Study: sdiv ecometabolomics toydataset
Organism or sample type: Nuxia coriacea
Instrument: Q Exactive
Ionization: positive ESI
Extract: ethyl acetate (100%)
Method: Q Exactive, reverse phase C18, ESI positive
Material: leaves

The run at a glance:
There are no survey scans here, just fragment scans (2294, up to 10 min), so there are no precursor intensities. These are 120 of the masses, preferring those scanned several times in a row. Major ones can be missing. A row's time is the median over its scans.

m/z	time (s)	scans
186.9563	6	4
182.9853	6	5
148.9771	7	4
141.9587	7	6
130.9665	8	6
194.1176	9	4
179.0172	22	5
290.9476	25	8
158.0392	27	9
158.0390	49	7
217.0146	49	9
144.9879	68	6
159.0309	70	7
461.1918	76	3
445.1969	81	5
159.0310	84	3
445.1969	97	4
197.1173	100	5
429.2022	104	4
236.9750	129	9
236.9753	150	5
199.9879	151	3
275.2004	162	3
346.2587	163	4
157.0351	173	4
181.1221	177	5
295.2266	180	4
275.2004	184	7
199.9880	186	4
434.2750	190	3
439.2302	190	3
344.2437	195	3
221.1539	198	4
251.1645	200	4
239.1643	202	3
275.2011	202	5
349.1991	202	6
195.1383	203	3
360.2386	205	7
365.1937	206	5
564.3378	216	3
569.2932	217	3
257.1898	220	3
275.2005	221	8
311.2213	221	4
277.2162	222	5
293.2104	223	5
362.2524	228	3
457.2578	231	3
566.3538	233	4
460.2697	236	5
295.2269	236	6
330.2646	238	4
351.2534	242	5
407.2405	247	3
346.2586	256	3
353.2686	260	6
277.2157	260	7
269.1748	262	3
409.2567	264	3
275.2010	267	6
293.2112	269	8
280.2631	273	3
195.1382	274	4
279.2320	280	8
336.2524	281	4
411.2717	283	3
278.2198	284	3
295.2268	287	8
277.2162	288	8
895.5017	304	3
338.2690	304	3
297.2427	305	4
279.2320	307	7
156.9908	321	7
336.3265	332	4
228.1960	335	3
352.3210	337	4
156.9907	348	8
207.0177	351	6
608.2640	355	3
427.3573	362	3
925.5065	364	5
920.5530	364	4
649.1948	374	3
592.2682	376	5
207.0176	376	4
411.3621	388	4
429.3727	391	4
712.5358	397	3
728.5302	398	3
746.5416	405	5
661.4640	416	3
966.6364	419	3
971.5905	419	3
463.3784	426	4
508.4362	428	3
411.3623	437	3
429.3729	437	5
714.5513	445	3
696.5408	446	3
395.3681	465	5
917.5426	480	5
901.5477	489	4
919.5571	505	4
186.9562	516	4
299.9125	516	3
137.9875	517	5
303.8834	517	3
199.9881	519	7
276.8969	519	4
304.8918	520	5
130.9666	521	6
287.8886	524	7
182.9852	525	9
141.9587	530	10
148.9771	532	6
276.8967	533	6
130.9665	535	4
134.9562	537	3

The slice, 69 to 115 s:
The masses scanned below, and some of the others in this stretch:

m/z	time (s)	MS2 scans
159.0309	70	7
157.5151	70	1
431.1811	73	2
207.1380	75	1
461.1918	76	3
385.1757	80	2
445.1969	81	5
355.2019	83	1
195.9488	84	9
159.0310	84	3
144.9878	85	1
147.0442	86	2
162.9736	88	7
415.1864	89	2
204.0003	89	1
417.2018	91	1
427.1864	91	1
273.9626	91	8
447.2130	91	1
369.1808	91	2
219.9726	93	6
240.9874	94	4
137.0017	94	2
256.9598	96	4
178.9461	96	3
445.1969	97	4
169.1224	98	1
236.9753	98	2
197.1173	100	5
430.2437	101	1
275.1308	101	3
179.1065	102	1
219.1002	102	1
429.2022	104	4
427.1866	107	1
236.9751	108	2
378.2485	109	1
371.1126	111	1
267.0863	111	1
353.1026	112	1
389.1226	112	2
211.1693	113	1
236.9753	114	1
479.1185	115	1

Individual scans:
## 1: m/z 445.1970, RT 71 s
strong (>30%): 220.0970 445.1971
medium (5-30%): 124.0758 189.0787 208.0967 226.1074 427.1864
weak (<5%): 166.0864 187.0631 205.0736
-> Likely formula C23H28N2O7 ([M+H]+, ion C23H29N2O7+). Class: Indoles and derivatives.
Peak assignments: m/z 124.0758 C7H10NO+ | m/z 166.0864 C9H12NO2+ | m/z 189.0787 C11H11NO2+• | m/z 208.0967 C11H14NO3+ | m/z 220.0970 C12H14NO3+ | m/z 226.1074 C11H16NO4+ | m/z 427.1864 C23H27N2O6+ loss of H2O | m/z 445.1971 C23H29N2O7+ (precursor)

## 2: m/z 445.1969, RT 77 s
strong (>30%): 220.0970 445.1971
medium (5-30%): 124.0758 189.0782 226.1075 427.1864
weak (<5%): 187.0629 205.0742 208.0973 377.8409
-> Likely formula C23H28N2O7 ([M+H]+, ion C23H29N2O7+). Class: Indoles and derivatives.
Peak assignments: m/z 124.0758 C7H10NO+ | m/z 189.0782 C11H11NO2+• | m/z 208.0973 C11H14NO3+ | m/z 220.0970 C12H14NO3+ | m/z 226.1075 C11H16NO4+ | m/z 427.1864 C23H27N2O6+ loss of H2O | m/z 445.1971 C23H29N2O7+ (precursor)

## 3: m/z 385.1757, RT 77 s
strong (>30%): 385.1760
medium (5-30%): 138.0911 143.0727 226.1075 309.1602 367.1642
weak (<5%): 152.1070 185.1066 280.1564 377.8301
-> Likely formula C21H24N2O5 ([M+H]+, ion C21H25N2O5+).
Peak assignments: m/z 138.0911 C8H12NO+ | m/z 143.0727 C10H9N+• | m/z 152.1070 C9H14NO+ | m/z 226.1075 C11H16NO4+ | m/z 280.1564 C15H22NO4+ | m/z 309.1602 C19H21N2O2+ loss of C2H4O3 | m/z 385.1760 C21H25N2O5+ (precursor)

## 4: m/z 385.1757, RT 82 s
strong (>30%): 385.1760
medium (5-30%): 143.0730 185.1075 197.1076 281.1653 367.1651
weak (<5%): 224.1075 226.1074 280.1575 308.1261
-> The ion is C21H25N2O5+.
Peak assignments: m/z 143.0730 C10H9N+• | m/z 185.1075 C12H13N2+ | m/z 197.1076 C13H13N2+ | m/z 224.1075 C15H14NO+ | m/z 226.1074 C11H16NO4+ | m/z 280.1575 C18H20N2O+• | m/z 281.1653 C18H21N2O+ | m/z 367.1651 C21H23N2O4+ loss of H2O | m/z 385.1760 C21H25N2O5+ (precursor)

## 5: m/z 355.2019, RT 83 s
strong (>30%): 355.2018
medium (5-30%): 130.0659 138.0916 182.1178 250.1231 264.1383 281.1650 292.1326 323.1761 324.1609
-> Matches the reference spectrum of Tabernaemontanine. Formula C21H26N2O3, ion [M+H]+, structure CCC1CN(C)C2Cc3c([nH]c4ccccc34)C(=O)CC1C2C(=O)OC.
Peak assignments: m/z 130.0659 C9H8N+ indolylmethyl (quinolinium) | m/z 138.0916 C8H12NO+ | m/z 182.1178 C10H16NO2+ | m/z 250.1231 C17H16NO+ | m/z 264.1383 C18H18NO+ loss of C3H9NO2 | m/z 281.1650 C18H21N2O+ loss of C3H6O2 | m/z 323.1761 C20H23N2O2+ loss of CH4O | m/z 324.1609 C20H22NO3+ loss of CH5N | m/z 355.2018 C21H27N2O3+ (precursor)

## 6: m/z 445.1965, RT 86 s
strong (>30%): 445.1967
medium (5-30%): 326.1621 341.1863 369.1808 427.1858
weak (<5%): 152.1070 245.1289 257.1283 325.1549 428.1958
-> The ion is C23H29N2O7+.
Peak assignments: m/z 152.1070 C9H14NO+ | m/z 245.1289 C14H17N2O2+ | m/z 257.1283 C15H17N2O2+ | m/z 325.1549 C19H21N2O3+ | m/z 326.1621 C16H24NO6+ | m/z 341.1863 C20H25N2O3+ | m/z 369.1808 C21H25N2O4+ loss of C2H4O3 | m/z 427.1858 C23H27N2O6+ loss of H2O | m/z 428.1958 C23H28N2O6+• | m/z 445.1967 C23H29N2O7+ (precursor)

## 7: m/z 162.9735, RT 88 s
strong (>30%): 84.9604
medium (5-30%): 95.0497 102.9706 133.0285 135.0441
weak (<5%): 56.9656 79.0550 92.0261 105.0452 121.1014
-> Likely calcium adduct ion: CaC3H7O3S+.

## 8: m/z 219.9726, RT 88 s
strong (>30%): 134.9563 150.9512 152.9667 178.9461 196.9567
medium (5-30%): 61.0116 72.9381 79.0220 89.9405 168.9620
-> Likely inorganic or metal-containing ion.

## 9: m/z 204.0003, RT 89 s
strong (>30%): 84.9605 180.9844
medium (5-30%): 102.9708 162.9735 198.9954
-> Likely inorganic or metal-containing ion.

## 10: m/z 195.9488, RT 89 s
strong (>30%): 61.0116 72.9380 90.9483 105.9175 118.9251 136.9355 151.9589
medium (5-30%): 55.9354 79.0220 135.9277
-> Likely inorganic or metal-containing ion.

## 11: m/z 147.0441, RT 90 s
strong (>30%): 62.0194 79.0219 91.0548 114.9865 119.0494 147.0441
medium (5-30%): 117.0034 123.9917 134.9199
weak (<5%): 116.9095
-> The ion is C9H7O2+.

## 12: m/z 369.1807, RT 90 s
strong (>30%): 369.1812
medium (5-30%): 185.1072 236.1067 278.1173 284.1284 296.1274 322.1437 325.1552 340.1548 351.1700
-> The ion is C21H25N2O4+.
Peak assignments: m/z 185.1072 C12H13N2+ | m/z 236.1067 C16H14NO+ | m/z 278.1173 C18H16NO2+ loss of C3H9NO2 | m/z 284.1284 C17H18NO3+ loss of C4H7NO | m/z 322.1437 C20H20NO3+ loss of CH5NO | m/z 325.1552 C19H21N2O3+ loss of C2H4O | m/z 340.1548 C20H22NO4+ loss of CH3N | m/z 351.1700 C21H23N2O3+ loss of H2O | m/z 369.1812 C21H25N2O4+ (precursor)

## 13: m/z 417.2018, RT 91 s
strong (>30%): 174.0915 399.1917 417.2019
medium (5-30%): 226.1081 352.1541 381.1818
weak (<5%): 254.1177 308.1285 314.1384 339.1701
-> Likely formula C22H28N2O6 ([M+H]+, ion C22H29N2O6+).
Peak assignments: m/z 174.0915 C11H12NO+ | m/z 226.1081 C11H16NO4+ | m/z 254.1177 C16H16NO2+ | m/z 352.1541 C21H22NO4+ | m/z 381.1818 C22H25N2O4+ loss of 2 H2O | m/z 399.1917 C22H27N2O5+ loss of H2O | m/z 417.2019 C22H29N2O6+ (precursor)

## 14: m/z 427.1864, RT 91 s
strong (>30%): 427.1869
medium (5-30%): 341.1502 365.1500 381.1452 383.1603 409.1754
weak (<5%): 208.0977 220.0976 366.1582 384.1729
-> Likely formula C23H26N2O6 ([M+H]+, ion C23H27N2O6+).
Peak assignments: m/z 208.0977 C11H14NO3+ | m/z 220.0976 C12H14NO3+ | m/z 341.1502 C19H21N2O4+ loss of C4H6O2 | m/z 365.1500 C21H21N2O4+ loss of C2H6O2 | m/z 366.1582 C21H22N2O4+• | m/z 381.1452 C21H21N2O5+ loss of C2H6O | m/z 383.1603 C21H23N2O5+ loss of C2H4O | m/z 409.1754 C23H25N2O5+ loss of H2O | m/z 427.1869 C23H27N2O6+ (precursor)

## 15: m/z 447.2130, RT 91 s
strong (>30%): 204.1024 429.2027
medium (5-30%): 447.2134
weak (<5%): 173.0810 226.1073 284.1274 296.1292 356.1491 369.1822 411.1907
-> Likely formula C23H30N2O7 ([M+H]+, ion C23H31N2O7+).
Peak assignments: m/z 204.1024 C12H14NO2+ | m/z 226.1073 C11H16NO4+ | m/z 369.1822 C21H25N2O4+ loss of C2H6O3 | m/z 429.2027 C23H29N2O6+ loss of H2O | m/z 447.2134 C23H31N2O7+ (precursor)

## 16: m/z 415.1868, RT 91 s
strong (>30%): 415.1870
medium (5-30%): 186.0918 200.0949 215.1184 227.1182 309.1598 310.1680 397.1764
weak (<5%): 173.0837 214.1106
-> Likely formula C22H26N2O6 ([M+H]+, ion C22H27N2O6+).
Structure candidates for C22H26N2O6 [M+H]+, most likely first: COC(=O)C1(O)CC23CCC[N+]4([O-])CCC5(c6ccc7c(c6NC15CC2)OCO7)C34 0.15 | something else 0.85
Peak assignments: m/z 173.0837 C11H11NO+• | m/z 186.0918 C12H12NO+ | m/z 200.0949 C12H12N2O+• | m/z 214.1106 C13H14N2O+• | m/z 215.1184 C13H15N2O+ | m/z 227.1182 C14H15N2O+ | m/z 309.1598 C19H21N2O2+ | m/z 310.1680 C16H24NO5+ | m/z 397.1764 C22H25N2O5+ loss of H2O | m/z 415.1870 C22H27N2O6+ (precursor)

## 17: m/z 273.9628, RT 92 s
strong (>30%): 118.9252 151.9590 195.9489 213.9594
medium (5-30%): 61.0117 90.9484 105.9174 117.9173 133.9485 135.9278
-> Likely inorganic or metal-containing ion.

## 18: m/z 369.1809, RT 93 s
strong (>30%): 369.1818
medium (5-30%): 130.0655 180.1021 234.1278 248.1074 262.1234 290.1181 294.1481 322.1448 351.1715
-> Level 2: C21H24N2O4 | [M+H]+ | C1(=CC)C[N+](C)([O-])C2Cc3c([nH]c4ccccc34)C(=O)CC1C2C(=O)OC. Belongs to Alkaloids and derivatives > Vobasan alkaloids.
Peak assignments: m/z 130.0655 C9H8N+ indolylmethyl (quinolinium) | m/z 180.1021 C10H14NO2+ | m/z 234.1278 C17H16N+ | m/z 248.1074 C17H14NO+ | m/z 262.1234 C18H16NO+ | m/z 290.1181 C19H16NO2+ | m/z 322.1448 C20H20NO3+ loss of CH5NO | m/z 351.1715 C21H23N2O3+ loss of H2O | m/z 369.1818 C21H25N2O4+ (precursor)

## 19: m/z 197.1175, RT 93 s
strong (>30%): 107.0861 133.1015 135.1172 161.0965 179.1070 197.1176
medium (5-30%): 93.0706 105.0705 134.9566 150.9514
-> [M+H]+, C11H16O3, CC1(C)CC(O)CC2(C)OC(=O)C=C12, Loliolide [level 2]. Belongs to Benzofurans.
Peak assignments: m/z 93.0706 C7H9+ | m/z 105.0705 C8H9+ loss of C3H8O3 | m/z 107.0861 C8H11+ loss of C3H6O3 | m/z 133.1015 C10H13+ loss of CH2O2 + H2O | m/z 135.1172 C10H15+ loss of CH2O3 | m/z 161.0965 C11H13O+ loss of 2 H2O | m/z 179.1070 C11H15O2+ loss of H2O | m/z 197.1176 C11H17O3+ (precursor)

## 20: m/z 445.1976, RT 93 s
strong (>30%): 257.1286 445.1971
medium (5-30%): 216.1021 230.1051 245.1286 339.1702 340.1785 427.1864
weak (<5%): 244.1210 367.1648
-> Likely formula C23H28N2O7 ([M+H]+, ion C23H29N2O7+).
Peak assignments: m/z 216.1021 C13H14NO2+ | m/z 230.1051 C13H14N2O2+• | m/z 244.1210 C14H16N2O2+• | m/z 245.1286 C14H17N2O2+ | m/z 257.1286 C15H17N2O2+ | m/z 339.1702 C20H23N2O3+ | m/z 340.1785 C17H26NO6+ | m/z 427.1864 C23H27N2O6+ loss of H2O | m/z 445.1971 C23H29N2O7+ (precursor)

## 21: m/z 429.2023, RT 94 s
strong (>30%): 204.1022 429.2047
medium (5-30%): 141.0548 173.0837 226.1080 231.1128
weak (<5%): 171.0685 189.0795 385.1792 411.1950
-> Likely formula C23H28N2O6 ([M+H]+, ion C23H29N2O6+).
Structure candidates for C23H28N2O6 [M+H]+, most likely first: COC(=O)C1=COC(C)C2CN3CCc4c([nH]c5cc(OC)c(OC)cc45)C3C(O)C12 (in silico) 0.07 | COC(=O)C1=COC(C)C2CNCCc3c([nH]c4cc(OC)c(OC)cc34)C(=O)CC12 0.04 | something else 0.89
Peak assignments: m/z 141.0548 C7H9O3+ | m/z 204.1022 C12H14NO2+ | m/z 226.1080 C11H16NO4+ | m/z 231.1128 C13H15N2O2+ | m/z 411.1950 C23H27N2O5+ loss of H2O | m/z 429.2047 C23H29N2O6+ (precursor)

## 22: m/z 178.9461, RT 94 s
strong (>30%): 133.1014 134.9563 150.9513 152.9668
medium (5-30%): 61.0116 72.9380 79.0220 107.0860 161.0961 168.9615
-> Likely iron adduct ion: FeC3H7O3S+.

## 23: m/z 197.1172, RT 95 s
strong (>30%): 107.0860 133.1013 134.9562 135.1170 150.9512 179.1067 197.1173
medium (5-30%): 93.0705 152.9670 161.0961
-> Likely formula C11H16O3 ([M+H]+, ion C11H17O3+).
Structure candidates for C11H16O3 [M+H]+, most likely first: Loliolide, CC1(C)CC(O)CC2(C)OC(=O)C=C12 0.47 | Pestalafuranone G, CC=CC1=C(CCC(C)O)COC1=O 0.05 | CC1C=C(CO)C2(C)COC(=O)C12C 0.03 | something else 0.45
Peak assignments: m/z 93.0705 C7H9+ | m/z 107.0860 C8H11+ loss of C3H6O3 | m/z 133.1013 C10H13+ loss of CH2O2 + H2O | m/z 135.1170 C10H15+ loss of CH2O3 | m/z 161.0961 C11H13O+ loss of 2 H2O | m/z 179.1067 C11H15O2+ loss of H2O | m/z 197.1173 C11H17O3+ (precursor)

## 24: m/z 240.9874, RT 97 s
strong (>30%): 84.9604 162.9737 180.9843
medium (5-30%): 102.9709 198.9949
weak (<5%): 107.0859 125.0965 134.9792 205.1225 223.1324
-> Likely inorganic or metal-containing ion.

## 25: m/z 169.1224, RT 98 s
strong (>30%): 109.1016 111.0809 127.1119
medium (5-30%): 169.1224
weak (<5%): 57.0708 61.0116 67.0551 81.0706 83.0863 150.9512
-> The ion is C10H17O2+.
Peak assignments: m/z 57.0708 C4H9+ | m/z 67.0551 C5H7+ | m/z 109.1016 C8H13+ loss of C2H4O2 | m/z 111.0809 C7H11O+ loss of C3H6O | m/z 127.1119 C8H15O+ loss of C2H2O | m/z 169.1224 C10H17O2+ (precursor)

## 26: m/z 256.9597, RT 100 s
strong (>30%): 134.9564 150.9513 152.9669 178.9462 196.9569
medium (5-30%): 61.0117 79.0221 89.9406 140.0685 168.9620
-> Likely inorganic or metal-containing ion.

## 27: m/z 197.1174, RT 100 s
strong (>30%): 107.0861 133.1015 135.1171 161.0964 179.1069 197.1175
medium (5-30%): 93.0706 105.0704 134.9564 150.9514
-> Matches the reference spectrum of Loliolide. Formula C11H16O3, ion [M+H]+, structure C1C(O)CC2(C)OC(=O)C=C2C1(C)C. Class: Benzofurans.
Peak assignments: m/z 93.0706 C7H9+ | m/z 105.0704 C8H9+ loss of C3H8O3 | m/z 107.0861 C8H11+ loss of C3H6O3 | m/z 133.1015 C10H13+ loss of CH2O2 + H2O | m/z 135.1171 C10H15+ loss of CH2O3 | m/z 161.0964 C11H13O+ loss of 2 H2O | m/z 179.1069 C11H15O2+ loss of H2O | m/z 197.1175 C11H17O3+ (precursor)

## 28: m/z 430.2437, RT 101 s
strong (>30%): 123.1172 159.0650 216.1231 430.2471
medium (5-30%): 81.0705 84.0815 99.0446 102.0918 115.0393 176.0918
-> Likely COC(=O)CCC(=O)OCCN1C(C)(C)CC(OC(=O)CCC(=O)OC)CC1(C)C (C21H35NO8, [M+H]+). Class: Carboxylic acids and derivatives.
Structure candidates for C21H35NO8 [M+H]+, most likely first: COC(=O)CCC(=O)OCCN1C(C)(C)CC(OC(=O)CCC(=O)OC)CC1(C)C 0.77 | something else 0.23
Peak assignments: m/z 81.0705 C6H9+ | m/z 84.0815 C5H10N+ tetrahydropyridinium (piperidine type) | m/z 99.0446 C5H7O2+ | m/z 102.0918 C5H12NO+ | m/z 115.0393 C5H7O3+ | m/z 123.1172 C9H15+ | m/z 159.0650 C7H11O4+ | m/z 176.0918 C7H14NO4+ | m/z 216.1231 C10H18NO4+ | m/z 430.2471 C21H36NO8+ (precursor)

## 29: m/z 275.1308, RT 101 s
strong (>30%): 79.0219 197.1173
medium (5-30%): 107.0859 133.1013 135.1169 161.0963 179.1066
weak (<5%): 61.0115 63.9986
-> Tentative formulas, best first: C13H23O4S+ 0.83. The first would be C13H22O4S as [M+H]+. If C13H23O4S+: assigned product ions: 197.1173 C11H17O3+, 179.1066 C11H15O2+, 161.0963 C11H13O+, 135.1169 C10H15+, 133.1013 C10H13+, 107.0859 C8H11+, 79.0219 C2H7OS+. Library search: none.

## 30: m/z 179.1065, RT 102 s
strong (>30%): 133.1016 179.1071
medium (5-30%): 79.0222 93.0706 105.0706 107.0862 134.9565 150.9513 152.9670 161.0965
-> Appears at about the same time as scan 19, and the two masses fit one molecule, C11H16O3, as [M+H]+ there and [M+H-H2O]+ here. The ion is then C11H15O2+.
Peak assignments: m/z 93.0706 C7H9+ loss of C4H6O2 | m/z 105.0706 C8H9+ loss of C3H6O2 | m/z 107.0862 C8H11+ loss of C3H4O2 | m/z 133.1016 C10H13+ loss of CH2O2 | m/z 161.0965 C11H13O+ loss of H2O | m/z 179.1071 C11H15O2+ (precursor)

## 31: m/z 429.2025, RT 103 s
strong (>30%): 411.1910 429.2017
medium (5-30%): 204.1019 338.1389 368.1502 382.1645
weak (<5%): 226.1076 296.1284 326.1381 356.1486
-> Likely formula C23H28N2O6 ([M+H]+, ion C23H29N2O6+).
Peak assignments: m/z 204.1019 C12H14NO2+ | m/z 226.1076 C11H16NO4+ | m/z 296.1284 C18H18NO3+ | m/z 338.1389 C20H20NO4+ loss of C3H9NO2 | m/z 368.1502 C21H22NO5+ loss of C2H7NO | m/z 382.1645 C22H24NO5+ loss of CH5NO | m/z 411.1910 C23H27N2O5+ loss of H2O | m/z 429.2017 C23H29N2O6+ (precursor)

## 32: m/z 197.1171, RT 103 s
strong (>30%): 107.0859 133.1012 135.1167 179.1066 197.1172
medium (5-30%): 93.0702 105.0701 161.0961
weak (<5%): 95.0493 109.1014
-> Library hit: Loliolide; C11H16O3; [M+H]+; CC1(C)CC(O)CC2(C)OC(=O)C=C12.
Peak assignments: m/z 93.0702 C7H9+ | m/z 95.0493 C6H7O+ | m/z 105.0701 C8H9+ loss of C3H8O3 | m/z 107.0859 C8H11+ loss of C3H6O3 | m/z 109.1014 C8H13+ loss of C3H4O3 | m/z 133.1012 C10H13+ loss of CH2O2 + H2O | m/z 135.1167 C10H15+ loss of CH2O3 | m/z 161.0961 C11H13O+ loss of 2 H2O | m/z 179.1066 C11H15O2+ loss of H2O | m/z 197.1172 C11H17O3+ (precursor)

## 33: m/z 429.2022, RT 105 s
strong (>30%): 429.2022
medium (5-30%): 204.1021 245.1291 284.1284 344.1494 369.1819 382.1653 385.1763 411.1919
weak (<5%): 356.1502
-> Likely formula C23H28N2O6 ([M+H]+, ion C23H29N2O6+).
Peak assignments: m/z 204.1021 C12H14NO2+ | m/z 245.1291 C14H17N2O2+ | m/z 284.1284 C17H18NO3+ | m/z 344.1494 C19H22NO5+ loss of C4H7NO | m/z 356.1502 C20H22NO5+ loss of C3H7NO | m/z 369.1819 C21H25N2O4+ loss of C2H4O2 | m/z 382.1653 C22H24NO5+ loss of CH5NO | m/z 385.1763 C21H25N2O5+ loss of C2H4O | m/z 411.1919 C23H27N2O5+ loss of H2O | m/z 429.2022 C23H29N2O6+ (precursor)

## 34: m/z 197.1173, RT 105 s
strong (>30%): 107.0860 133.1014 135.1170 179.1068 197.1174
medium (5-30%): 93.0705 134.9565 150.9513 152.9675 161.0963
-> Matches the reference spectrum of Loliolide. Formula C11H16O3, ion [M+H]+, structure CC1(C)CC(O)CC2(C)OC(=O)C=C12.
Peak assignments: m/z 93.0705 C7H9+ | m/z 107.0860 C8H11+ loss of C3H6O3 | m/z 133.1014 C10H13+ loss of CH2O2 + H2O | m/z 135.1170 C10H15+ loss of CH2O3 | m/z 161.0963 C11H13O+ loss of 2 H2O | m/z 179.1068 C11H15O2+ loss of H2O | m/z 197.1174 C11H17O3+ (precursor)

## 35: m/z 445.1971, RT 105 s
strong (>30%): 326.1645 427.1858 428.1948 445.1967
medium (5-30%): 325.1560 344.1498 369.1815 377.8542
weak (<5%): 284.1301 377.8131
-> Likely formula C23H28N2O7 ([M+H]+, ion C23H29N2O7+).
Structure candidates for C23H28N2O7 [M+H]+, most likely first: COC(=O)N1c2c(O)cccc2C23CC[N+]4([O-])CCCC5(CCC12C(O)(C(=O)OC)C5)C34 (in silico) 0.12 | COC(=O)N1c2ccc(O)cc2C23CC[N+]4([O-])CCCC5(CCC12C(O)(C(=O)OC)C5)C34 (in silico) 0.04 | something else 0.84
Peak assignments: m/z 284.1301 C17H18NO3+ | m/z 325.1560 C19H21N2O3+ | m/z 326.1645 C19H22N2O3+• | m/z 344.1498 C19H22NO5+ | m/z 369.1815 C21H25N2O4+ loss of C2H4O3 | m/z 427.1858 C23H27N2O6+ loss of H2O | m/z 428.1948 C23H28N2O6+• | m/z 445.1967 C23H29N2O7+ (precursor)

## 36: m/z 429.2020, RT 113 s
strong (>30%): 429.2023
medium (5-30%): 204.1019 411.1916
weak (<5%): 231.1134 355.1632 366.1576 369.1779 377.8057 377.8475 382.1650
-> Tentative composition C23H29N2O6+.
Peak assignments: m/z 204.1019 C12H14NO2+ | m/z 231.1134 C13H15N2O2+ | m/z 382.1650 C22H24NO5+ loss of CH5NO | m/z 411.1916 C23H27N2O5+ loss of H2O | m/z 429.2023 C23H29N2O6+ (precursor)

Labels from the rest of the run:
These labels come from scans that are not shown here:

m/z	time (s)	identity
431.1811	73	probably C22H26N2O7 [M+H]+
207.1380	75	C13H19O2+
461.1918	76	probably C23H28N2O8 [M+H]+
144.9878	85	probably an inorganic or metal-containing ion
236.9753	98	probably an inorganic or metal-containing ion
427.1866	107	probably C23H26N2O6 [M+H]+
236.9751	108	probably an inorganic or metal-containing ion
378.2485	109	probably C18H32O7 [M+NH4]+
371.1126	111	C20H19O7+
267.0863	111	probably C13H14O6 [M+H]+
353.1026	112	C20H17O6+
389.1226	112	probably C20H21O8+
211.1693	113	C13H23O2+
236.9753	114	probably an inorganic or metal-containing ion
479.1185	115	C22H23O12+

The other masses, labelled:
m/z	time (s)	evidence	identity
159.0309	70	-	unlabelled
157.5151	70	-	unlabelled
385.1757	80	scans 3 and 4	probably C21H24N2O5 [M+H]+
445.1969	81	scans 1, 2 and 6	probably C23H28N2O7 [M+H]+
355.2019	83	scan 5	putatively Tabernaemontanine, C21H26N2O3 [M+H]+
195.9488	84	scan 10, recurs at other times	probably an inorganic or metal-containing ion (perhaps background, or a peak's tail)
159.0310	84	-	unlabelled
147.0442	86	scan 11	probably C9H7O2+
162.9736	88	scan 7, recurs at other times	probably a calcium adduct ion (perhaps background, or a peak's tail)
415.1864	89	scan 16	probably C22H26N2O6 [M+H]+
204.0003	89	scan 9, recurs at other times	probably an inorganic or metal-containing ion (perhaps background, or a peak's tail)
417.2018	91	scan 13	probably C22H28N2O6 [M+H]+
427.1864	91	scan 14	probably C23H26N2O6 [M+H]+
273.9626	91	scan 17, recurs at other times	probably an inorganic or metal-containing ion (perhaps background, or a peak's tail)
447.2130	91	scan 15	probably C23H30N2O7 [M+H]+
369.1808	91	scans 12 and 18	putatively CC=C1C[N+](C)([O-])C2Cc3c([nH]c4ccccc34)C(=O)CC1C2C(=O)OC, C21H24N2O4 [M+H]+
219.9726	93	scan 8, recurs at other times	probably an inorganic or metal-containing ion (perhaps background, or a peak's tail)
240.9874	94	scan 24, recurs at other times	probably an inorganic or metal-containing ion (perhaps background, or a peak's tail)
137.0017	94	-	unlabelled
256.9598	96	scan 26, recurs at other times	probably an inorganic or metal-containing ion (perhaps background, or a peak's tail)
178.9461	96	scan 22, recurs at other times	probably an iron adduct ion (perhaps background, or a peak's tail)
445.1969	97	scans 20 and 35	probably C23H28N2O7 [M+H]+
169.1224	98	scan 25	C10H17O2+
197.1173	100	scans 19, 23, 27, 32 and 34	putatively Loliolide, C11H16O3 [M+H]+
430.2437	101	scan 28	likely COC(=O)CCC(=O)OCCN1C(C)(C)CC(OC(=O)CCC(=O)OC)CC1(C)C, C21H35NO8 [M+H]+, usually a lab contaminant
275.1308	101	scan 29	unlabelled
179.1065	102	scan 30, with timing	probably [M+H-H2O]+ of the molecule that gives 197.1173 (putatively Loliolide)
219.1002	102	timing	probably [M+Na]+ of the molecule that gives 197.1173 (putatively Loliolide)
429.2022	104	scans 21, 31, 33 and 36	probably C23H28N2O6 [M+H]+

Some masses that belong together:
- At 100 s, 3 masses probably come from one molecule, putatively Loliolide (C11H16O3): 197.1173 [M+H]+, 219.1002 [M+Na]+ and 179.1065 [M+H-H2O]+.